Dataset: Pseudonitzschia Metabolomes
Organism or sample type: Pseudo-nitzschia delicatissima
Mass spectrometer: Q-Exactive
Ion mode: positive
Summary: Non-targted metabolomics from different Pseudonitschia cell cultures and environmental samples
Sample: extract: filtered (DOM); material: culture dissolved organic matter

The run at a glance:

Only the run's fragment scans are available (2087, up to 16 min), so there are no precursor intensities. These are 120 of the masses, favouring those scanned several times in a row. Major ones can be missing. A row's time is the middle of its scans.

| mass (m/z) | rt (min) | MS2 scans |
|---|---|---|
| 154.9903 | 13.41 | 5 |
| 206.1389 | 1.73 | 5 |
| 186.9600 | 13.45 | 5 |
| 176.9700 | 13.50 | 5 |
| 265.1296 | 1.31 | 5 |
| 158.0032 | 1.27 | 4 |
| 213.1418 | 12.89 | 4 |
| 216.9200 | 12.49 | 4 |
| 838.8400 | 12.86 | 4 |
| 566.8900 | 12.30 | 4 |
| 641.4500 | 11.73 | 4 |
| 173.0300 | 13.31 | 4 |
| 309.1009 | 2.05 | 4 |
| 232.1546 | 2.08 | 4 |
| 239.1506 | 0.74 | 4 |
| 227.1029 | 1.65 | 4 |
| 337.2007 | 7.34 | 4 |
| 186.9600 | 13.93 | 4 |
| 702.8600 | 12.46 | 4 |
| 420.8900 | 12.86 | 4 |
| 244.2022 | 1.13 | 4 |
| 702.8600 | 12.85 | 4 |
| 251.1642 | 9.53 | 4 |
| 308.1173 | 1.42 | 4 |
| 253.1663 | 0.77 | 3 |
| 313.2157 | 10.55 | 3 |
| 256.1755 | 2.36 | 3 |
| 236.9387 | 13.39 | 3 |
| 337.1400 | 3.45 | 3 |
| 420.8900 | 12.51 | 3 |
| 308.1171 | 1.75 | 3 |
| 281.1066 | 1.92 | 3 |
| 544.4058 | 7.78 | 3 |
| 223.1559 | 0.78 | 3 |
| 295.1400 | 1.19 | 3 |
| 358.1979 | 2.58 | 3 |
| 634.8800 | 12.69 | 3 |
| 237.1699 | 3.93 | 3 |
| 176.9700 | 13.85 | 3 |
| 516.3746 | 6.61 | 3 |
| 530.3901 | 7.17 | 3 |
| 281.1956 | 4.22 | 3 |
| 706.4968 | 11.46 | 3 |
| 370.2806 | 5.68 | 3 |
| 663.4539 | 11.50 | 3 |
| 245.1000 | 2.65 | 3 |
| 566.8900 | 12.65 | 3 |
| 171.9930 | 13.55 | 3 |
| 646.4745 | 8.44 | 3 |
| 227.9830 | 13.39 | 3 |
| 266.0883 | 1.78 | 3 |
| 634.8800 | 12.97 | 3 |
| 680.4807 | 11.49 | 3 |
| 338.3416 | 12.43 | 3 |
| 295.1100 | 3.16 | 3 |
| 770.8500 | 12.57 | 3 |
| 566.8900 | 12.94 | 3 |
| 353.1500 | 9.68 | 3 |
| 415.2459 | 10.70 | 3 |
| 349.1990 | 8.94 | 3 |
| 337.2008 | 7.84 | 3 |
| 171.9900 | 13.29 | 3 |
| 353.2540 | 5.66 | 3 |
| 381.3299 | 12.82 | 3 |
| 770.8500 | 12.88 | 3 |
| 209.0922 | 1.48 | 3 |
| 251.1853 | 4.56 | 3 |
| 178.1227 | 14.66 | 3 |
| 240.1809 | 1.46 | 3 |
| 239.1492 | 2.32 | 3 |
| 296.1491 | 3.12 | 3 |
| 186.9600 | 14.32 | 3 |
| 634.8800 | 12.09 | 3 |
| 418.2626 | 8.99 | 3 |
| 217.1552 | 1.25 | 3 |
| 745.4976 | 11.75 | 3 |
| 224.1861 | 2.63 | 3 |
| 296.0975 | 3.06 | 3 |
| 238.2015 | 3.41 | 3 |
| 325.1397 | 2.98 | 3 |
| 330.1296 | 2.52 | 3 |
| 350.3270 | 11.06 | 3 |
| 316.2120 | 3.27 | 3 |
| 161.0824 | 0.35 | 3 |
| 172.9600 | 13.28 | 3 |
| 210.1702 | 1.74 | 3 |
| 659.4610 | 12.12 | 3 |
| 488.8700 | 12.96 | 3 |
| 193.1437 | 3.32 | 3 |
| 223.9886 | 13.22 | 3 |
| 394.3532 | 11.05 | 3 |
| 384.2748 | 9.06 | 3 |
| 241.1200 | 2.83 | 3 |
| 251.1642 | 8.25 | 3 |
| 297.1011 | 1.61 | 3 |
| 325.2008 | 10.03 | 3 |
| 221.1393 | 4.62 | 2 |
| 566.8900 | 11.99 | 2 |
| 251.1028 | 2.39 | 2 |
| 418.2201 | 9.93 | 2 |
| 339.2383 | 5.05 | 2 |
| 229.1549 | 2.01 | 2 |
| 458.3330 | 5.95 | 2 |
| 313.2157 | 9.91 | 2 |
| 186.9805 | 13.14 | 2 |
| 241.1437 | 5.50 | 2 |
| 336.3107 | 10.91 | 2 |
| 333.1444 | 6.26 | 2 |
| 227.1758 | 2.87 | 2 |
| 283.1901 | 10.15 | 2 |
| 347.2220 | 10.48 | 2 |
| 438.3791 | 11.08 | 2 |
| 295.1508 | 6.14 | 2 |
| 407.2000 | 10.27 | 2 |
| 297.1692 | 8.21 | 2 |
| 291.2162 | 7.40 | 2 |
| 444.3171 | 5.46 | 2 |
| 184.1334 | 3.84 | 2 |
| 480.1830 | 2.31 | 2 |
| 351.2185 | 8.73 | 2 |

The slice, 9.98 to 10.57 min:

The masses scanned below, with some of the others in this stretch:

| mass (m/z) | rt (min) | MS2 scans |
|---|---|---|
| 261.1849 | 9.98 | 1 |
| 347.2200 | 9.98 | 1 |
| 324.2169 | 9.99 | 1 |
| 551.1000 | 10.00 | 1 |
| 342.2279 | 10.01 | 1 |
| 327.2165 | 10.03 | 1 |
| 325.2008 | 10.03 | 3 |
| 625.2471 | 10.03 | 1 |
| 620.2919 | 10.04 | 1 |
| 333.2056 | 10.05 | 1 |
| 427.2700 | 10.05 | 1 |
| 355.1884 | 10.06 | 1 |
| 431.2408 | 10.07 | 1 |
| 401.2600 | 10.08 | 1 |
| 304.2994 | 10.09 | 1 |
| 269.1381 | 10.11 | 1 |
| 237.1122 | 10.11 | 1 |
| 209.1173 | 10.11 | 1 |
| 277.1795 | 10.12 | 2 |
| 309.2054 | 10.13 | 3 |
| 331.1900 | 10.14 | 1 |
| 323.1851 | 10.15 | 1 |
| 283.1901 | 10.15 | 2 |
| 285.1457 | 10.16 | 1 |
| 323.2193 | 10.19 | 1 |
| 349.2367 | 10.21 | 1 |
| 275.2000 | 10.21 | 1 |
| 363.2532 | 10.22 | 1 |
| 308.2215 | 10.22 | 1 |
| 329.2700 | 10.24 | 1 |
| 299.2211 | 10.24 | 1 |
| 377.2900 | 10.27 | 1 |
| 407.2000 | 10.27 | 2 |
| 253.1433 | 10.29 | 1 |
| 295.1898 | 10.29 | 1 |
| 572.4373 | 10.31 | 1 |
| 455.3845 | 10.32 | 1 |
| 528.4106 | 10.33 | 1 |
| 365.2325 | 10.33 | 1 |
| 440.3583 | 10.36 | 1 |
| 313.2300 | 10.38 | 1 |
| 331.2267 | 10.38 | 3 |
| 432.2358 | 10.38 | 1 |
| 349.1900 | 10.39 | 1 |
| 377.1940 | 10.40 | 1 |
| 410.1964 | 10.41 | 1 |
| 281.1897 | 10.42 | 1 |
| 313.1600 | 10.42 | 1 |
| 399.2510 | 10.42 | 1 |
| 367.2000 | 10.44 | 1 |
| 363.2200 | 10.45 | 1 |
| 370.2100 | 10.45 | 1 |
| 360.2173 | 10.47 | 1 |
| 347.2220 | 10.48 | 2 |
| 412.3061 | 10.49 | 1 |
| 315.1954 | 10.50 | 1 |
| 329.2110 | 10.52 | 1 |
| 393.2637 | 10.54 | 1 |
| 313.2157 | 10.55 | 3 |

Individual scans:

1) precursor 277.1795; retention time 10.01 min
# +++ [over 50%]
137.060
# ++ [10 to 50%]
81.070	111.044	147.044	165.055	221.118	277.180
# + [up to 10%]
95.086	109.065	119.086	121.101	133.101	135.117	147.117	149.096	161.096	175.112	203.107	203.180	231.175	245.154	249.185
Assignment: The ion is C17H25O3+.
Peaks: 277.180: precursor; 249.185: C16H25O2+ loss of CO; 245.154: C16H21O2+ loss of CH4O; 231.175: C16H23O+ loss of CH2O2; 221.118: C13H17O3+ loss of C4H8; 203.180: C15H23+ loss of C2H2O3; 203.107: C13H15O2+ loss of C4H10O; 175.112: C12H15O+; 165.055: C9H9O3+; 161.096: C11H13O+; 149.096: C10H13O+; 147.117: C11H15+; 147.044: C9H7O2+; 137.060: C8H9O2+; 135.117: C10H15+; 111.044: C6H7O2+; 109.065: C7H9O+; 81.070: C6H9+

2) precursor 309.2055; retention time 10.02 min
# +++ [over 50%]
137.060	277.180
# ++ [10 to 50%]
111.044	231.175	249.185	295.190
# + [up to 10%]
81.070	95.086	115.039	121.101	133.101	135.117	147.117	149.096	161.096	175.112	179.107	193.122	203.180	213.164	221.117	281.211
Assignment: C18H29O4+; most likely C18H28O4 as [M+H]+. No structure assigned.
Peaks: 295.190: C17H27O4+ loss of CH2; 281.211: C17H29O3+ loss of CO; 277.180: C17H25O3+ loss of CH4O; 249.185: C16H25O2+ loss of C2H4O2; 231.175: C16H23O+ loss of C2H6O3; 221.117: C13H17O3+ loss of C5H12O; 213.164: C16H21+; 203.180: C15H23+; 193.122: C12H17O2+; 179.107: C11H15O2+; 175.112: C12H15O+; 161.096: C11H13O+; 147.117: C11H15+; 137.060: C8H9O2+; 135.117: C10H15+; 133.101: C10H13+; 121.101: C9H13+; 115.039: C5H7O3+; 111.044: C6H7O2+; 95.086: C7H11+; 81.070: C6H9+

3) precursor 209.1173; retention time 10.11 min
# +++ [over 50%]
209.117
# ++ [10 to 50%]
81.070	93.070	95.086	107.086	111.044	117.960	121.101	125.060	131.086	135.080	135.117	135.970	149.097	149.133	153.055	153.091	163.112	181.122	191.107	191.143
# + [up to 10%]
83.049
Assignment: The ion is C12H17O3+.
Peaks: 209.117: precursor; 191.107: C12H15O2+ loss of H2O; 181.122: C11H17O2+ loss of CO; 163.112: C11H15O+ loss of CH2O2; 153.091: C9H13O2+ loss of C3H4O; 153.055: C8H9O3+ loss of C4H8; 149.097: C10H13O+ loss of C2H4O2; 135.117: C10H15+ loss of C2H2O3; 135.080: C9H11O+ loss of C3H6O2; 131.086: C10H11+ loss of C2H6O3; 125.060: C7H9O2+ loss of C5H8O; 121.101: C9H13+ loss of C3H4O3; 111.044: C6H7O2+ loss of C6H10O; 107.086: C8H11+; 95.086: C7H11+; 93.070: C7H9+; 83.049: C5H7O+; 81.070: C6H9+

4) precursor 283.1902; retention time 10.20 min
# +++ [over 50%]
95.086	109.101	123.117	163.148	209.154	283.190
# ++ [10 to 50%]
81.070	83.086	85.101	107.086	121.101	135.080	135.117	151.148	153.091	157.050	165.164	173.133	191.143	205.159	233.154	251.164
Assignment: C16H27O4+; most likely C16H26O4 as [M+H]+. No structure assigned.
Peaks: 283.190: precursor; 251.164: C15H23O3+ loss of CH4O; 233.154: C15H21O2+; 209.154: C13H21O2+ loss of C3H6O2; 205.159: C14H21O+ loss of C2H6O3; 191.143: C13H19O+ loss of C3H8O3; 173.133: C13H17+; 165.164: C12H21+; 163.148: C12H19+; 157.050: C7H9O4+; 153.091: C9H13O2+; 151.148: C11H19+; 135.117: C10H15+; 135.080: C9H11O+; 123.117: C9H15+; 121.101: C9H13+; 109.101: C8H13+; 107.086: C8H11+; 95.086: C7H11+; 85.101: C6H13+; 83.086: C6H11+; 81.070: C6H9+

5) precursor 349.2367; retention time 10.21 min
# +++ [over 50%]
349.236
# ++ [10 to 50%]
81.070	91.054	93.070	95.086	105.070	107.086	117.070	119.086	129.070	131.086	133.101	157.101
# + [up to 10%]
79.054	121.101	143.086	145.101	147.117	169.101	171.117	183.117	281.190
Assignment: C21H33O4+; most likely C21H32O4 as [M+H]+. No structure assigned.
Peaks: 349.236: precursor; 281.190: C20H25O+; 183.117: C14H15+; 171.117: C13H15+; 169.101: C13H13+; 157.101: C12H13+; 147.117: C11H15+; 145.101: C11H13+; 143.086: C11H11+; 133.101: C10H13+; 131.086: C10H11+; 129.070: C10H9+; 121.101: C9H13+; 119.086: C9H11+; 117.070: C9H9+; 107.086: C8H11+; 105.070: C8H9+; 95.086: C7H11+; 93.070: C7H9+; 91.054: C7H7+; 81.070: C6H9+; 79.054: C6H7+

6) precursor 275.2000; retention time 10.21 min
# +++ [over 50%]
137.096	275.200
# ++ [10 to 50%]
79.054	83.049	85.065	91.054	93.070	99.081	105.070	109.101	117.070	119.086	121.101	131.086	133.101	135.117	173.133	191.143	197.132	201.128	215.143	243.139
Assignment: The ion is C18H27O2+.
Peaks: 275.200: precursor; 215.143: C15H19O+ loss of C3H8O; 201.128: C14H17O+ loss of C4H10O; 197.132: C15H17+; 191.143: C13H19O+ loss of C5H8O; 173.133: C13H17+; 137.096: C9H13O+; 135.117: C10H15+; 133.101: C10H13+; 131.086: C10H11+; 121.101: C9H13+; 119.086: C9H11+; 117.070: C9H9+; 109.101: C8H13+; 105.070: C8H9+; 99.081: C6H11O+; 93.070: C7H9+; 91.054: C7H7+; 85.065: C5H9O+; 83.049: C5H7O+; 79.054: C6H7+
Possible structures for C18H26O2 [M+H]+ (probability): CC(=O)CCC=C(C)C=CC1C(C)=CC(=O)CC1(C)C, p=0.06; CC(=O)C=CC=C(C)C=CC1=C(C)C(O)CCC1(C)C, p=0.04; CC(=O)C=CC=C(C)C=CC12OC1(C)CCCC2(C)C, p=0.04; none of these, p=0.86

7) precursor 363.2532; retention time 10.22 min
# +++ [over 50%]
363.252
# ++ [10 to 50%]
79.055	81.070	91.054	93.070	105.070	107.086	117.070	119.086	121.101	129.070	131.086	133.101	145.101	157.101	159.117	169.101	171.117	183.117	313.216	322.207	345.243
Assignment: The ion is C22H35O4+.
Peaks: 363.252: precursor; 345.243: C22H33O3+ loss of H2O; 313.216: C21H29O2+; 183.117: C14H15+; 171.117: C13H15+; 169.101: C13H13+; 159.117: C12H15+; 157.101: C12H13+; 145.101: C11H13+; 133.101: C10H13+; 131.086: C10H11+; 129.070: C10H9+; 121.101: C9H13+; 119.086: C9H11+; 117.070: C9H9+; 107.086: C8H11+; 105.070: C8H9+; 93.070: C7H9+; 91.054: C7H7+; 81.070: C6H9+; 79.055: C6H7+

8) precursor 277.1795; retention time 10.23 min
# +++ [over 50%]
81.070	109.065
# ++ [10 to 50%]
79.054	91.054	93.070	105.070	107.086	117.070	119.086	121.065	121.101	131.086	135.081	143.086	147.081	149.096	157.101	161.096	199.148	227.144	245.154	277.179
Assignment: The ion is C17H25O3+.
Peaks: 277.179: precursor; 245.154: C16H21O2+ loss of CH4O; 227.144: C16H19O+; 199.148: C15H19+ loss of C2H6O3; 161.096: C11H13O+; 157.101: C12H13+; 149.096: C10H13O+; 147.081: C10H11O+; 143.086: C11H11+; 135.081: C9H11O+; 131.086: C10H11+; 121.101: C9H13+; 121.065: C8H9O+; 119.086: C9H11+; 117.070: C9H9+; 109.065: C7H9O+; 107.086: C8H11+; 105.070: C8H9+; 93.070: C7H9+; 91.054: C7H7+; 81.070: C6H9+; 79.054: C6H7+

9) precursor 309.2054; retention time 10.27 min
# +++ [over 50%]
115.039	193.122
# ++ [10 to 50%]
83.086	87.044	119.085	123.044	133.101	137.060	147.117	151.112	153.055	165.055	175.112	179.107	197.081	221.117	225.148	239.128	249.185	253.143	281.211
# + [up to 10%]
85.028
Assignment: The ion is C18H29O4+.
Peaks: 281.211: C17H29O3+ loss of CO; 253.143: C14H21O4+ loss of C4H8; 249.185: C16H25O2+ loss of C2H4O2; 239.128: C13H19O4+ loss of C5H10; 225.148: C13H21O3+ loss of C5H8O; 221.117: C13H17O3+ loss of C5H12O; 197.081: C10H13O4+; 193.122: C12H17O2+; 179.107: C11H15O2+; 175.112: C12H15O+; 165.055: C9H9O3+; 153.055: C8H9O3+; 151.112: C10H15O+; 147.117: C11H15+; 137.060: C8H9O2+; 133.101: C10H13+; 123.044: C7H7O2+; 119.085: C9H11+; 115.039: C5H7O3+; 87.044: C4H7O2+; 85.028: C4H5O2+; 83.086: C6H11+

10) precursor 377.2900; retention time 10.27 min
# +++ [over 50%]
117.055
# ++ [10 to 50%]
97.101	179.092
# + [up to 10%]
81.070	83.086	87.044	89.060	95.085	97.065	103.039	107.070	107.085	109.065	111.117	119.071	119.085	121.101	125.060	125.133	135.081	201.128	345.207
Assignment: Tentative formulas, best first: C20H41O6+, score 0.83. Top candidate: [M+H]+ of C20H40O6. Under C20H41O6+: fragment formulas: 201.128 C14H17O+, 179.092 C7H15O5+, 125.060 C7H9O2+, 119.071 C5H11O3+, 117.055 C5H9O3+, 111.117 C8H15+, 107.070 C4H11O3+, 97.101 C7H13+, 87.044 C4H7O2+, 83.086 C6H11+.

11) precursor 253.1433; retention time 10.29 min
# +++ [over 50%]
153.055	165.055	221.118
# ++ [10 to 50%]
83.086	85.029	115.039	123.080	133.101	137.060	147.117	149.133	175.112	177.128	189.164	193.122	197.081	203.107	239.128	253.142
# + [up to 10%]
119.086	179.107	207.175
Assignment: The ion is C14H21O4+.
Peaks: 253.142: precursor; 239.128: C13H19O4+ loss of CH2; 221.118: C13H17O3+ loss of CH4O; 203.107: C13H15O2+; 197.081: C10H13O4+ loss of C4H8; 193.122: C12H17O2+ loss of C2H4O2; 179.107: C11H15O2+ loss of C3H6O2; 177.128: C12H17O+ loss of C2H4O3; 175.112: C12H15O+ loss of C2H6O3; 165.055: C9H9O3+ loss of C5H12O; 153.055: C8H9O3+; 149.133: C11H17+; 147.117: C11H15+; 137.060: C8H9O2+; 133.101: C10H13+; 123.080: C8H11O+; 119.086: C9H11+; 115.039: C5H7O3+; 85.029: C4H5O2+; 83.086: C6H11+

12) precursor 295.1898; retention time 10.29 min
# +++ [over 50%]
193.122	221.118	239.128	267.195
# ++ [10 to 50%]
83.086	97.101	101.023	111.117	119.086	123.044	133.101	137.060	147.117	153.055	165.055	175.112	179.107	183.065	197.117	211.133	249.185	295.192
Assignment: The ion is C17H27O4+.
Peaks: 295.192: precursor; 267.195: C16H27O3+ loss of CO; 249.185: C16H25O2+ loss of CH2O2; 239.128: C13H19O4+ loss of C4H8; 221.118: C13H17O3+ loss of C4H10O; 211.133: C12H19O3+ loss of C5H8O; 197.117: C11H17O3+ loss of C6H10O; 193.122: C12H17O2+; 183.065: C9H11O4+; 179.107: C11H15O2+; 175.112: C12H15O+; 165.055: C9H9O3+; 153.055: C8H9O3+; 147.117: C11H15+; 137.060: C8H9O2+; 133.101: C10H13+; 123.044: C7H7O2+; 119.086: C9H11+; 111.117: C8H15+; 101.023: C4H5O3+; 97.101: C7H13+; 83.086: C6H11+

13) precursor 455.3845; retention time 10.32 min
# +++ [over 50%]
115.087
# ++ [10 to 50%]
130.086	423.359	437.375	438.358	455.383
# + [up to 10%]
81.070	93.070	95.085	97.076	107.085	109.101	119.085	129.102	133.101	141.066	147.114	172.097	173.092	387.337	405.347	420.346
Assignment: C26H51N2O4+; most likely C26H50N2O4 as [M+H]+. No structure assigned. Class: Carboxylic acids and derivatives.
Peaks: 455.383: precursor; 438.358: C26H48NO4+ loss of NH3; 437.375: C26H49N2O3+ loss of H2O; 423.359: C25H47N2O3+ loss of CH4O; 420.346: C26H46NO3+ loss of H2O + NH3; 405.347: C25H45N2O2+; 172.097: C8H14NO3+; 147.114: C6H15N2O2+; 130.086: C6H12NO2+; 115.087: C5H11N2O+; 97.076: C5H9N2+

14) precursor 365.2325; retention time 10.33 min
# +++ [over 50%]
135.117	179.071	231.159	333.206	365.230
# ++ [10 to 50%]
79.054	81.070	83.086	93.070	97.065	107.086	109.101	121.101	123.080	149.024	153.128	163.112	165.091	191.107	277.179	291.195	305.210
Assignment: Tentative formulas, best first: C21H33O5+, score 0.87. Under C21H33O5+: assigned ions: 333.206 C20H29O4+, 305.210 C19H29O3+, 291.195 C18H27O3+, 277.179 C17H25O3+, 231.159 C12H23O4+, 191.107 C12H15O2+, 179.071 C10H11O3+, 165.091 C10H13O2+, 163.112 C11H15O+, 153.128 C10H17O+, 149.024 C8H5O3+, 135.117 C10H15+, 123.080 C8H11O+, 121.101 C9H13+, 109.101 C8H13+, 107.086 C8H11+, 97.065 C6H9O+, 93.070 C7H9+, 83.086 C6H11+, 81.070 C6H9+, 79.054 C6H7+. Losses from the precursor: CH4O to 333.206.

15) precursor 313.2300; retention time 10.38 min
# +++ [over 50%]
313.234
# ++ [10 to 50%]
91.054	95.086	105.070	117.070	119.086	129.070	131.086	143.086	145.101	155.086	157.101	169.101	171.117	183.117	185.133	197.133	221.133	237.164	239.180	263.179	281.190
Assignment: By mass alone: 105.070 C8H9+, 95.086 C7H11+, 91.054 C7H7+. Commonly read as 91.054 (benzyl or tropylium), though other structures fit.

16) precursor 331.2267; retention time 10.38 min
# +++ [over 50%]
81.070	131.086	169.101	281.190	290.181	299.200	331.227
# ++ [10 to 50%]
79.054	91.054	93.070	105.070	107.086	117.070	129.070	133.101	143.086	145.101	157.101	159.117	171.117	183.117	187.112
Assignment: The ion is C21H31O3+.
Peaks: 331.227: precursor; 299.200: C20H27O2+ loss of CH4O; 281.190: C20H25O+; 187.112: C13H15O+; 183.117: C14H15+; 171.117: C13H15+; 169.101: C13H13+; 159.117: C12H15+; 157.101: C12H13+; 145.101: C11H13+; 143.086: C11H11+; 133.101: C10H13+; 131.086: C10H11+; 129.070: C10H9+; 117.070: C9H9+; 107.086: C8H11+; 105.070: C8H9+; 93.070: C7H9+; 91.054: C7H7+; 81.070: C6H9+; 79.054: C6H7+

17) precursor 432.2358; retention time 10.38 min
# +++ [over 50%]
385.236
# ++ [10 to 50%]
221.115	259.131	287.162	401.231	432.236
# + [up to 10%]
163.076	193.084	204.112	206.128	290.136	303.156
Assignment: Tentative composition C22H35NNaO6+.

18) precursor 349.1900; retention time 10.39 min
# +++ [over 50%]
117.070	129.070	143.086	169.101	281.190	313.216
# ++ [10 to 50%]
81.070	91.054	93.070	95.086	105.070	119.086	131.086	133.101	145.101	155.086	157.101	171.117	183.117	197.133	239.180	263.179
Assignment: By mass alone: 171.117 C13H15+, 169.101 C13H13+, 157.101 C12H13+, 155.086 C12H11+, 145.101 C11H13+, 143.086 C11H11+, 133.101 C10H13+, 131.086 C10H11+, 129.070 C10H9+, 119.086 C9H11+, 117.070 C9H9+, 105.070 C8H9+, 95.086 C7H11+, 93.070 C7H9+, 91.054 C7H7+, 81.070 C6H9+. Commonly read as 91.054 (benzyl or tropylium), though other structures fit.

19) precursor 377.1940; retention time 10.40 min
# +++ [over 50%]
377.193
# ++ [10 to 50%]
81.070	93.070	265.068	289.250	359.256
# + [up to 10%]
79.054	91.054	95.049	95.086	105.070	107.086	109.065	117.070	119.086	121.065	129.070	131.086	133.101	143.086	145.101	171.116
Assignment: C19H30NaO6+; most likely C19H30O6 as [M+Na]+. No structure assigned.
Peaks: 377.193: precursor; 265.068: C11H14NaO6+; 171.116: C13H15+; 145.101: C11H13+; 143.086: C11H11+; 133.101: C10H13+; 131.086: C10H11+; 129.070: C10H9+; 121.065: C8H9O+; 119.086: C9H11+; 117.070: C9H9+; 109.065: C7H9O+; 107.086: C8H11+; 105.070: C8H9+; 95.086: C7H11+; 95.049: C6H7O+; 93.070: C7H9+; 91.054: C7H7+; 81.070: C6H9+; 79.054: C6H7+

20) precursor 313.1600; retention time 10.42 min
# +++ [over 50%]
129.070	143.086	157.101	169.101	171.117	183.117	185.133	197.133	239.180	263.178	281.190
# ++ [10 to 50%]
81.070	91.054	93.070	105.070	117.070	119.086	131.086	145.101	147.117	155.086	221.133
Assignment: By mass alone: 169.101 C13H13+, 155.086 C12H11+, 147.117 C11H15+, 145.101 C11H13+, 143.086 C11H11+, 131.086 C10H11+, 129.070 C10H9+, 119.086 C9H11+, 117.070 C9H9+, 105.070 C8H9+, 93.070 C7H9+, 91.054 C7H7+, 81.070 C6H9+. Commonly read as 91.054 (benzyl or tropylium), though other structures fit.

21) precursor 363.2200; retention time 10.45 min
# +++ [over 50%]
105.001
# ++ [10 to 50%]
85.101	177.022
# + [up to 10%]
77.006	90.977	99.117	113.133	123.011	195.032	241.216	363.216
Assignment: C18H35O5S+; most likely C18H34O5S as [M+H]+. No structure assigned. Class: Carboxylic acids and derivatives.
Peaks: 177.022: C6H9O4S+; 105.001: C3H5O2S+; 85.101: C6H13+
Possible structures for C18H34O5S [M+H]+ (probability): CCCCCCCCCCCCOC(=O)CCS(=O)CCC(=O)O (in silico), p=0.12; none of these, p=0.88

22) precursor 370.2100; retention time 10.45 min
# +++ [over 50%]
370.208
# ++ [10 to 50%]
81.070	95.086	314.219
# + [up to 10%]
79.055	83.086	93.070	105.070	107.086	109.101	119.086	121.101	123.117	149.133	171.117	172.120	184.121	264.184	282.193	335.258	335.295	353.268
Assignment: By mass alone: 171.117 C13H15+, 149.133 C11H17+, 123.117 C9H15+, 121.101 C9H13+, 119.086 C9H11+, 109.101 C8H13+, 107.086 C8H11+, 105.070 C8H9+, 95.086 C7H11+, 93.070 C7H9+, 83.086 C6H11+, 81.070 C6H9+, 79.055 C6H7+.

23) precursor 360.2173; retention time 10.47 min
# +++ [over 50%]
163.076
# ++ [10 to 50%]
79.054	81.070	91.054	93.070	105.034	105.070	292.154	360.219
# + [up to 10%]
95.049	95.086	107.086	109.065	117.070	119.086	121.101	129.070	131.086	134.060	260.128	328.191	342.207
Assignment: The ion is C21H30NO4+.
Peaks: 360.219: precursor; 342.207: C21H28NO3+ loss of H2O; 328.191: C20H26NO3+ loss of CH4O; 292.154: C16H22NO4+ loss of C5H8; 260.128: C15H18NO3+; 163.076: C10H11O2+; 134.060: C8H8NO+; 131.086: C10H11+; 129.070: C10H9+; 121.101: C9H13+; 119.086: C9H11+; 117.070: C9H9+; 109.065: C7H9O+; 107.086: C8H11+; 105.070: C8H9+; 105.034: C7H5O+; 95.086: C7H11+; 95.049: C6H7O+; 93.070: C7H9+; 91.054: C7H7+; 81.070: C6H9+; 79.054: C6H7+

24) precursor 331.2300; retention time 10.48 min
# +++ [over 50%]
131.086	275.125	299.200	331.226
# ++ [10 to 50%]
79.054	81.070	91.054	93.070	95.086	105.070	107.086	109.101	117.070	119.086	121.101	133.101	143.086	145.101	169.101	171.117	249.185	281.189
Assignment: By mass alone: 131.086 C10H11+, 121.101 C9H13+, 119.086 C9H11+, 117.070 C9H9+, 109.101 C8H13+, 107.086 C8H11+, 105.070 C8H9+, 95.086 C7H11+, 93.070 C7H9+, 91.054 C7H7+, 81.070 C6H9+, 79.054 C6H7+. Commonly read as 91.054 (benzyl or tropylium), though other structures fit.

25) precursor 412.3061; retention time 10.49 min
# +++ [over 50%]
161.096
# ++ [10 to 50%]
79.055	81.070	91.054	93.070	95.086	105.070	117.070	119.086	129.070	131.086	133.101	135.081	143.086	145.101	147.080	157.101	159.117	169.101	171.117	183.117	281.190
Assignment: The ion is C23H42NO5+.
Peaks: 281.190: C20H25O+; 183.117: C14H15+; 171.117: C13H15+; 169.101: C13H13+; 161.096: C11H13O+; 159.117: C12H15+; 157.101: C12H13+; 147.080: C10H11O+; 145.101: C11H13+; 143.086: C11H11+; 135.081: C9H11O+; 133.101: C10H13+; 131.086: C10H11+; 129.070: C10H9+; 119.086: C9H11+; 117.070: C9H9+; 105.070: C8H9+; 95.086: C7H11+; 93.070: C7H9+; 91.054: C7H7+; 81.070: C6H9+; 79.055: C6H7+

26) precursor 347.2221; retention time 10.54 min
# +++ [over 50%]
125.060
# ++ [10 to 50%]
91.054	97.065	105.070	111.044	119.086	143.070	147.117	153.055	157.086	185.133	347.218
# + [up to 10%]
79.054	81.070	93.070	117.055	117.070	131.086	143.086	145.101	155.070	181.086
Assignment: C21H31O4+; most likely C21H30O4 as [M+H]+. No structure assigned.
Peaks: 347.218: precursor; 185.133: C14H17+; 181.086: C10H13O3+; 157.086: C8H13O3+; 155.070: C8H11O3+; 153.055: C8H9O3+; 147.117: C11H15+; 145.101: C11H13+; 143.086: C11H11+; 143.070: C7H11O3+; 131.086: C10H11+; 125.060: C7H9O2+; 119.086: C9H11+; 117.070: C9H9+; 117.055: C5H9O3+; 111.044: C6H7O2+; 105.070: C8H9+; 97.065: C6H9O+; 93.070: C7H9+; 91.054: C7H7+; 81.070: C6H9+; 79.054: C6H7+

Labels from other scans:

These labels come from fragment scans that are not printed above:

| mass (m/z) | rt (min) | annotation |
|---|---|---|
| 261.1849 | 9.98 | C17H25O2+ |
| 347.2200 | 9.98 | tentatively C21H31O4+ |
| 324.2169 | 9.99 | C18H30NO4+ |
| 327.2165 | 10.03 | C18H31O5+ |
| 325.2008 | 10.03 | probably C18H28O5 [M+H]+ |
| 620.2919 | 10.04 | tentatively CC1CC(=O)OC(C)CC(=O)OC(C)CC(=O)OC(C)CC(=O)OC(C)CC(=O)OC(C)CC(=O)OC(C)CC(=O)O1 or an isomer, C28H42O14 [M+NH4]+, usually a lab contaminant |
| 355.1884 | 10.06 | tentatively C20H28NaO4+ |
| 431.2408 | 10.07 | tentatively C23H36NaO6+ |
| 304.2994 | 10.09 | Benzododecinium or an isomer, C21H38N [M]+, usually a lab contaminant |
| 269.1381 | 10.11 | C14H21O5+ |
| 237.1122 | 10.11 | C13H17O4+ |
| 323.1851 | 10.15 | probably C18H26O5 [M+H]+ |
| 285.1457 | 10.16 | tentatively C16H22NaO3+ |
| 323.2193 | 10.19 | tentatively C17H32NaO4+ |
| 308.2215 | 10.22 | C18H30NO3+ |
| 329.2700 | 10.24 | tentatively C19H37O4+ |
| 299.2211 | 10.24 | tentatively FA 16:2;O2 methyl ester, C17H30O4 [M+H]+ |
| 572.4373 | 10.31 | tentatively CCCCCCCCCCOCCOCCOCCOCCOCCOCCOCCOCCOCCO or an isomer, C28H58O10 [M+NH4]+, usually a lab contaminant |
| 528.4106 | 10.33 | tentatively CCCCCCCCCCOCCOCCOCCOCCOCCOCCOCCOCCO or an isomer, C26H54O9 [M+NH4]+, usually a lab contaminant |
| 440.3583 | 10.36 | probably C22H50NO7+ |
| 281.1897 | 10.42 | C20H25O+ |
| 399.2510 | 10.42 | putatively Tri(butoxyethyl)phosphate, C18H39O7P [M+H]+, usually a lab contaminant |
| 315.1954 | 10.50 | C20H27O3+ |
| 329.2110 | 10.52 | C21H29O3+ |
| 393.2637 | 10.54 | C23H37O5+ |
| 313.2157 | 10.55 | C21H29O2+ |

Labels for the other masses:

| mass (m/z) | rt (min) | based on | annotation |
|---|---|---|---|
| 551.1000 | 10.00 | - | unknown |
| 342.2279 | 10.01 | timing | probably [M+NH4]+ of the molecule that gives 325.2008 (C18H28O5) |
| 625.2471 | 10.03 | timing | probably [M+Na]+ of the molecule that gives 620.2919 (C28H42O14), usually a lab contaminant |
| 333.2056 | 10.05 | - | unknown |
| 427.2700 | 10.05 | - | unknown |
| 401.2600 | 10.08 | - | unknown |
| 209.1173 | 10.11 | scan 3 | C12H17O3+ |
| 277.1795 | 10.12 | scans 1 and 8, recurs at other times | C17H25O3+ (perhaps background, or a peak's tail) |
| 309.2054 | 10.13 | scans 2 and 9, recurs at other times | probably C18H28O4 [M+H]+ (perhaps background, or a peak's tail) |
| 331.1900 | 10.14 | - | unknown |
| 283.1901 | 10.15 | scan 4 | probably C16H26O4 [M+H]+ |
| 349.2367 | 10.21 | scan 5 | probably C21H32O4 [M+H]+ |
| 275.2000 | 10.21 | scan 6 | C18H27O2+ |
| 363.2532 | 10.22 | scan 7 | C22H35O4+ |
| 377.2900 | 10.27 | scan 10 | unknown |
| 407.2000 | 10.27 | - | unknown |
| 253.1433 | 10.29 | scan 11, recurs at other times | C14H21O4+ (perhaps background, or a peak's tail) |
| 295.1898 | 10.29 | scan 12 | C17H27O4+ |
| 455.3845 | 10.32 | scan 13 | probably C26H50N2O4 [M+H]+ |
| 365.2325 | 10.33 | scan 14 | unknown |
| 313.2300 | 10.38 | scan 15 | unknown |
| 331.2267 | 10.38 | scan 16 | C21H31O3+ |
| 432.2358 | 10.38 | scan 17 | tentatively C22H35NNaO6+ |
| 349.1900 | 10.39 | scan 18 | unknown |
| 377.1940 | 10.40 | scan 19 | probably C19H30O6 [M+Na]+ |
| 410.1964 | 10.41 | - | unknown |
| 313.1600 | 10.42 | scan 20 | unknown |
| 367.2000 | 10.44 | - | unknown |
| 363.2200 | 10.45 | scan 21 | probably C18H34O5S [M+H]+ |
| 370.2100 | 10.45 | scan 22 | unknown |
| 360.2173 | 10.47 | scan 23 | C21H30NO4+ |
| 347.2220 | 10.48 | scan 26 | probably C21H30O4 [M+H]+ |
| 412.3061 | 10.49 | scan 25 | C23H42NO5+ |

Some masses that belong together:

- At 10.03 min, 2 masses probably come from one molecule, C18H28O5: 325.2008 [M+H]+ and 342.2279 [M+NH4]+.
- At 10.04 min, 2 masses probably come from one molecule, tentatively CC1CC(=O)OC(C)CC(=O)OC(C)CC(=O)OC(C)CC(=O)OC(C)CC(=O)OC(C)CC(=O)OC(C)CC(=O)O1 or an isomer (C28H42O14), usually a lab contaminant: 620.2919 [M+NH4]+ and 625.2471 [M+Na]+.